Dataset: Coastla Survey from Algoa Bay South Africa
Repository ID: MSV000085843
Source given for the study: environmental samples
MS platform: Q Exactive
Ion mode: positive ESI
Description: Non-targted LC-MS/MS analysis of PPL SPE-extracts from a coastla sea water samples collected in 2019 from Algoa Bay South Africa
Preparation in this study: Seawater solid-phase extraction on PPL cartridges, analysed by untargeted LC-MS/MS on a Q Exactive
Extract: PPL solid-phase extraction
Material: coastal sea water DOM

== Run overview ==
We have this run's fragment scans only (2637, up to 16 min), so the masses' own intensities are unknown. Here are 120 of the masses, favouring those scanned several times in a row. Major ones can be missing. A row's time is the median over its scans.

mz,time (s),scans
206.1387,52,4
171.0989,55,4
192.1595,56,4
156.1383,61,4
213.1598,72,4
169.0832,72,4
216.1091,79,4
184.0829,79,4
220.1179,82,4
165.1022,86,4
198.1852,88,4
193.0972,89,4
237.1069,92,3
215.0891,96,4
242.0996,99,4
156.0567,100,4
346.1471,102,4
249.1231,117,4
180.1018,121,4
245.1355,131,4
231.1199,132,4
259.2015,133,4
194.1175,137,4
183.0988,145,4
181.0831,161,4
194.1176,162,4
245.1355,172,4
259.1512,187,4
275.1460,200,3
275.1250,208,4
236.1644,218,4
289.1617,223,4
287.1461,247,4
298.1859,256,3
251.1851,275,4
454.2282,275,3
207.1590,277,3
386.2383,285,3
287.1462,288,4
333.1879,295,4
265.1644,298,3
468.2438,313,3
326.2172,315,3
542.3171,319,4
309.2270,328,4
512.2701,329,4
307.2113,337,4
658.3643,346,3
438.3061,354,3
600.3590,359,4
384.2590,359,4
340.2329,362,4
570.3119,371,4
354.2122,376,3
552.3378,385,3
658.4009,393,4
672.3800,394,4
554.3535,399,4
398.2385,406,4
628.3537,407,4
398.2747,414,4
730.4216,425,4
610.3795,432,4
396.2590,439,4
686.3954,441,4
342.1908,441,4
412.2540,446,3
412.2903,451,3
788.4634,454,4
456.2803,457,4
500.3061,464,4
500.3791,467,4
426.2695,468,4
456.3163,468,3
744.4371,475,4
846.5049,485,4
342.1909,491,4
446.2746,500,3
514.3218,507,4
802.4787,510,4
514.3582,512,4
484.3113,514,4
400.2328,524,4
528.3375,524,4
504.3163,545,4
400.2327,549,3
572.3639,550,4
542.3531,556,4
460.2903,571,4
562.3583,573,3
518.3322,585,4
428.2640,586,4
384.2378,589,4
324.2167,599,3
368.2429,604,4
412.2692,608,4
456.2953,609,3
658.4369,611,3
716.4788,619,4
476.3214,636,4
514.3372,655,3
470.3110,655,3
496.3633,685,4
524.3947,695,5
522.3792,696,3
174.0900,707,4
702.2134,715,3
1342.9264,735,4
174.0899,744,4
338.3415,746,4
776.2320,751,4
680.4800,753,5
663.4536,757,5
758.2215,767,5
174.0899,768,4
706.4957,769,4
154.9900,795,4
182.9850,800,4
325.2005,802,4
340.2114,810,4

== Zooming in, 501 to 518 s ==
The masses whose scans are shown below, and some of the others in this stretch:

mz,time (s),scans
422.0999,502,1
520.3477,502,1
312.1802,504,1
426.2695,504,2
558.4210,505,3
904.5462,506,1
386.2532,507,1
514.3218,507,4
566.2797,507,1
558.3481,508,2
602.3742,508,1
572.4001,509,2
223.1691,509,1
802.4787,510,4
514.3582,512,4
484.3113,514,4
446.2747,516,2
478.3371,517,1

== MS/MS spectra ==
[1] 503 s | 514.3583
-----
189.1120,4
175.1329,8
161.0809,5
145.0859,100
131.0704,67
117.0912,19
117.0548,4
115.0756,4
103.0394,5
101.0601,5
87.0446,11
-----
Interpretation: Ion C24H52NO10+, likely [M+NH4]+ of C24H48O10; structure open.
Peak formulas, by exact mass:
- 87.0446 = C4H7O2+
- 101.0601 = C5H9O2+
- 103.0394 = C4H7O3+
- 117.0548 = C5H9O3+
- 117.0912 = C6H13O2+
- 131.0704 = C6H11O3+
- 145.0859 = C7H13O3+
- 161.0809 = C7H13O4+
- 175.1329 = C9H19O3+

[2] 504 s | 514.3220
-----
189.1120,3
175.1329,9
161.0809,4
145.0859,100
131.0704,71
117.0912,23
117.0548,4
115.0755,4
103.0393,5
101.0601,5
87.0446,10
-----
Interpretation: Ion C23H48NO11+, likely [M+NH4]+ of C23H44O11; structure open.
Possible structures for C23H44O11 [M+NH4]+ (probability):
- C=COCCOCCOCCOCCOCCOCCOCCOCCOCCC(=O)OCC (17%)
- C=CCOCCOCCOCCOCCOCCOCCOCCOCCOCCC(=O)OC (4%)
- other (79%)
Peak formulas, by exact mass:
- 87.0446 = C4H7O2+
- 101.0601 = C5H9O2+
- 103.0393 = C4H7O3+
- 117.0548 = C5H9O3+
- 117.0912 = C6H13O2+
- 131.0704 = C6H11O3+
- 145.0859 = C7H13O3+
- 175.1329 = C9H19O3+

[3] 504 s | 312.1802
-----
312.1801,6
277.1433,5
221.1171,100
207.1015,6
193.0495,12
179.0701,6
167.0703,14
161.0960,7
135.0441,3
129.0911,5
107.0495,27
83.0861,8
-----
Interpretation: Composition C16H26NO5+; not identified further.
Peak formulas, by exact mass:
- 83.0861 = C6H11+
- 107.0495 = C7H7O+
- 129.0911 = C7H13O2+
- 161.0960 = C11H13O+
- 167.0703 = C9H11O3+
- 179.0701 = C10H11O3+
- 207.1015 = C12H15O3+
- 221.1171 = C13H17O3+ loss of C3H9NO2
- 277.1433 = C16H21O4+ loss of H2O + NH3
- 312.1801 = C16H26NO5+ (precursor)

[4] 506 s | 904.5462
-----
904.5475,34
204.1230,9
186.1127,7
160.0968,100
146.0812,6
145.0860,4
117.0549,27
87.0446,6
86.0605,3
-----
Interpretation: Small ions: 160.0968 C7H14NO3+, 146.0812 C6H12NO3+, 117.0549 C5H9O3+, 87.0446 C4H7O2+.

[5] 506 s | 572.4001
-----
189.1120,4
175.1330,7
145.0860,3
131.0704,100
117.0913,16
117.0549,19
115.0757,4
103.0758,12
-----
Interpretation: Ion C27H58NO11+, likely [M+NH4]+ of C27H54O11; structure open. Class: Organooxygen compounds.
Possible structures for C27H54O11 [M+NH4]+ (probability):
- CC(O)COC(C)COC(C)COC(C)COC(C)COC(C)COC(C)COC(C)COC(C)C(=O)O (in silico) (21%)
- CC(O)COC(C)COC(C)COC(C)C(=O)OC(C)COC(C)COC(C)COC(C)COC(C)CO (6%)
- CC(O)COC(C)COC(C)COC(C)COC(C)COC(C)COC(C)COC(C)COCCC(=O)O (4%)
- other (69%)
Peak formulas, by exact mass:
- 103.0758 = C5H11O2+
- 115.0757 = C6H11O2+
- 117.0549 = C5H9O3+
- 117.0913 = C6H13O2+
- 131.0704 = C6H11O3+
- 175.1330 = C9H19O3+
- 189.1120 = C9H17O4+

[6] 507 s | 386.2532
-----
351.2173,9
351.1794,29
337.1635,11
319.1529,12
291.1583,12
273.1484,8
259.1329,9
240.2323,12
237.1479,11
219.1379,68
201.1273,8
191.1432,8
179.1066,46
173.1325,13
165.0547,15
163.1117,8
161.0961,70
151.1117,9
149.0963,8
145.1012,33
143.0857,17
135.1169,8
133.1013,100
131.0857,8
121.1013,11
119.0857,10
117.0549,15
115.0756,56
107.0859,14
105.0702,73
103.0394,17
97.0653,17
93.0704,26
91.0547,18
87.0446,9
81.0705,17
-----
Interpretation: Ion C20H36NO6+, likely [M+NH4]+ of C20H32O6; structure open.
Peak formulas, by exact mass:
- 81.0705 = C6H9+
- 87.0446 = C4H7O2+
- 91.0547 = C7H7+
- 93.0704 = C7H9+
- 97.0653 = C6H9O+
- 103.0394 = C4H7O3+
- 105.0702 = C8H9+
- 107.0859 = C8H11+
- 115.0756 = C6H11O2+
- 117.0549 = C5H9O3+
- 119.0857 = C9H11+
- 121.1013 = C9H13+
- 131.0857 = C10H11+
- 133.1013 = C10H13+
- 135.1169 = C10H15+
- 143.0857 = C11H11+
- 145.1012 = C11H13+
- 149.0963 = C10H13O+
- 151.1117 = C10H15O+
- 161.0961 = C11H13O+
- 163.1117 = C11H15O+
- 165.0547 = C9H9O3+
- 173.1325 = C13H17+
- 179.1066 = C11H15O2+
- 191.1432 = C13H19O+
- 201.1273 = C14H17O+
- 237.1479 = C14H21O3+
- 240.2323 = C15H30NO+
- 273.1484 = C17H21O3+
- 291.1583 = C17H23O4+
- 351.2173 = C20H31O5+ loss of H2O + NH3

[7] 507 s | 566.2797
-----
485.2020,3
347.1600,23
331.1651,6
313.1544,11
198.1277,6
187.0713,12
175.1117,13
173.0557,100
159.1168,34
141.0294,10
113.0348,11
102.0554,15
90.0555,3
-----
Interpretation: Small ions: 173.0557 C6H9N2O4+, 159.1168 C12H15+, 141.0294 C5H5N2O3+, 113.0348 C4H5N2O2+, 102.0554 C4H8NO2+. Candidate ion formulas, none certain: C30H40N5O4S+, score 0.09.

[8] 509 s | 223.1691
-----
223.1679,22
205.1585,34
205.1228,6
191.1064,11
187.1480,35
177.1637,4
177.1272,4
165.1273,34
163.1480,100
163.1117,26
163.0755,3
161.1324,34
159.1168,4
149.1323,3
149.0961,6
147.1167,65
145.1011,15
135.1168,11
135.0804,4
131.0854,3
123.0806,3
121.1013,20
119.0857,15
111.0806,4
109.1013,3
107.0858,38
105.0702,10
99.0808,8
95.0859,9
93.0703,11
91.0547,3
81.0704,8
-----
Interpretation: Composition C14H23O2+; not identified further.
Peak formulas, by exact mass:
- 81.0704 = C6H9+
- 93.0703 = C7H9+
- 95.0859 = C7H11+
- 99.0808 = C6H11O+
- 105.0702 = C8H9+
- 107.0858 = C8H11+
- 111.0806 = C7H11O+
- 119.0857 = C9H11+
- 121.1013 = C9H13+
- 135.1168 = C10H15+ loss of C4H8O2
- 145.1011 = C11H13+
- 147.1167 = C11H15+ loss of C3H8O2
- 149.0961 = C10H13O+ loss of C4H10O
- 161.1324 = C12H17+ loss of C2H6O2
- 163.1117 = C11H15O+ loss of C3H8O
- 163.1480 = C12H19+ loss of C2H4O2
- 165.1273 = C11H17O+ loss of C3H6O
- 177.1637 = C13H21+ loss of CH2O2
- 187.1480 = C14H19+ loss of 2 H2O
- 205.1585 = C14H21O+ loss of H2O
- 223.1679 = C14H23O2+ (precursor)

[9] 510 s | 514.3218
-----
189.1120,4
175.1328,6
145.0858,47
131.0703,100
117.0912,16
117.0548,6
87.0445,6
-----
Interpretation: Ion C23H48NO11+, likely [M+NH4]+ of C23H44O11; structure open.
Possible structures for C23H44O11 [M+NH4]+ (probability):
- C=COCCOCCOCCOCCOCCOCCOCCOCCOCCC(=O)OCC (17%)
- C=CCOCCOCCOCCOCCOCCOCCOCCOCCOCCC(=O)OC (4%)
- other (79%)
Peak formulas, by exact mass:
- 87.0445 = C4H7O2+
- 117.0548 = C5H9O3+
- 117.0912 = C6H13O2+
- 131.0703 = C6H11O3+
- 145.0858 = C7H13O3+
- 175.1328 = C9H19O3+

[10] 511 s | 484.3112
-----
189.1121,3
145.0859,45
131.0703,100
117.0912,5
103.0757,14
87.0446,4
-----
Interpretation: Ion C22H46NO10+, likely [M+NH4]+ of C22H42O10; structure open.
Peak formulas, by exact mass:
- 103.0757 = C5H11O2+
- 117.0912 = C6H13O2+
- 131.0703 = C6H11O3+
- 145.0859 = C7H13O3+

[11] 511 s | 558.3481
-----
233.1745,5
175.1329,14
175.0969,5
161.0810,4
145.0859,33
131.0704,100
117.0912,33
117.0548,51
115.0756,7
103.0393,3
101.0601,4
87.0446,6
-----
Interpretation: Ion C25H52NO12+, likely [M+NH4]+ of C25H48O12; structure open.
Peak formulas, by exact mass:
- 87.0446 = C4H7O2+
- 101.0601 = C5H9O2+
- 115.0756 = C6H11O2+
- 117.0548 = C5H9O3+
- 117.0912 = C6H13O2+
- 131.0704 = C6H11O3+
- 145.0859 = C7H13O3+
- 175.0969 = C8H15O4+
- 175.1329 = C9H19O3+
- 233.1745 = C12H25O4+

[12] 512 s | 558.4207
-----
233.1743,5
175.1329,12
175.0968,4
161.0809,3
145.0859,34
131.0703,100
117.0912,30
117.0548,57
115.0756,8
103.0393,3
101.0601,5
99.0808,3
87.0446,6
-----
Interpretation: Tentatively PPG (9), CC(O)COC(C)COC(C)COC(C)COC(C)COC(C)COC(C)COC(C)COC(C)CO or a related isomer (C27H56O10, [M+NH4]+).
Possible structures for C27H56O10 [M+NH4]+ (probability):
- PPG (9), CC(O)COC(C)COC(C)COC(C)COC(C)COC(C)COC(C)COC(C)COC(C)CO (48%)
- other (52%)
Peak formulas, by exact mass:
- 87.0446 = C4H7O2+
- 101.0601 = C5H9O2+
- 115.0756 = C6H11O2+
- 117.0548 = C5H9O3+
- 117.0912 = C6H13O2+
- 131.0703 = C6H11O3+
- 145.0859 = C7H13O3+
- 175.0968 = C8H15O4+
- 175.1329 = C9H19O3+
- 233.1743 = C12H25O4+

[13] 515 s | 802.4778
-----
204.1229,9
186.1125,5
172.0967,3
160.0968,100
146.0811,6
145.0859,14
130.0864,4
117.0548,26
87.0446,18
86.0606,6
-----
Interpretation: Small ions: 160.0968 C7H14NO3+, 146.0811 C6H12NO3+, 145.0859 C7H13O3+, 117.0548 C5H9O3+, 87.0446 C4H7O2+, 86.0606 C4H8NO+.

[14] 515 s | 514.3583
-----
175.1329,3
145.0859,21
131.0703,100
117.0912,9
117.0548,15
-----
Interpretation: Ion C24H52NO10+, likely [M+NH4]+ of C24H48O10; structure open. Class: Organooxygen compounds.
Possible structures for C24H48O10 [M+NH4]+ (probability):
- CC(O)COC(C)COC(C)COC(C)COC(C)COC(C)COC(C)COC(C)C(=O)O (in silico) (13%)
- CC(O)COC(C)COC(C)COC(C)COC(C)COC(C)COC(C)COCCC(=O)O (10%)
- CC(O)COC(C)COC(C)COC(C)C(=O)OC(C)COC(C)COC(C)COC(C)CO (4%)
- other (73%)
Peak formulas, by exact mass:
- 117.0548 = C5H9O3+
- 117.0912 = C6H13O2+
- 131.0703 = C6H11O3+
- 145.0859 = C7H13O3+

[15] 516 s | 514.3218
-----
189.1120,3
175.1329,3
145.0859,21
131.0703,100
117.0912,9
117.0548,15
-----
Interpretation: Ion C23H48NO11+, likely [M+NH4]+ of C23H44O11; structure open.
Possible structures for C23H44O11 [M+NH4]+ (probability):
- C=COCCOCCOCCOCCOCCOCCOCCOCCOCCC(=O)OCC (17%)
- C=CCOCCOCCOCCOCCOCCOCCOCCOCCOCCC(=O)OC (4%)
- other (79%)
Peak formulas, by exact mass:
- 117.0548 = C5H9O3+
- 117.0912 = C6H13O2+
- 131.0703 = C6H11O3+
- 145.0859 = C7H13O3+

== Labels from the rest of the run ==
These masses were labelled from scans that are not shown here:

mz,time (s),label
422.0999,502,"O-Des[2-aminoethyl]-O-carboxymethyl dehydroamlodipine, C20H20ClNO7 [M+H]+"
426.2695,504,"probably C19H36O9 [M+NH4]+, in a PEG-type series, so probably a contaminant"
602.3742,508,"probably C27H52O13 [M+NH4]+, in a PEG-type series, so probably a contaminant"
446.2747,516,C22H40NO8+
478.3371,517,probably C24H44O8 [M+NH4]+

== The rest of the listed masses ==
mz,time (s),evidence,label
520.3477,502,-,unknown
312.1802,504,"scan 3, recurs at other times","C16H26NO5+ (perhaps background, or a peak's tail)"
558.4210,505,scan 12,"tentatively PPG (9) or an isomer, C27H56O10 [M+NH4]+, usually a lab contaminant"
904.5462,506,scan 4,unknown
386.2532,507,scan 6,probably C20H32O6 [M+NH4]+
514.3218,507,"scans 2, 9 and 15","probably C23H44O11 [M+NH4]+, in a PEG-type series, so probably a contaminant"
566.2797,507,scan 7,unknown
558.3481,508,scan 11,"probably C25H48O12 [M+NH4]+, in a PEG-type series, so probably a contaminant"
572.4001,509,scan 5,probably C27H54O11 [M+NH4]+
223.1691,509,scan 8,C14H23O2+
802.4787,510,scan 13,unknown
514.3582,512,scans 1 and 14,probably C24H48O10 [M+NH4]+
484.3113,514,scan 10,probably C22H42O10 [M+NH4]+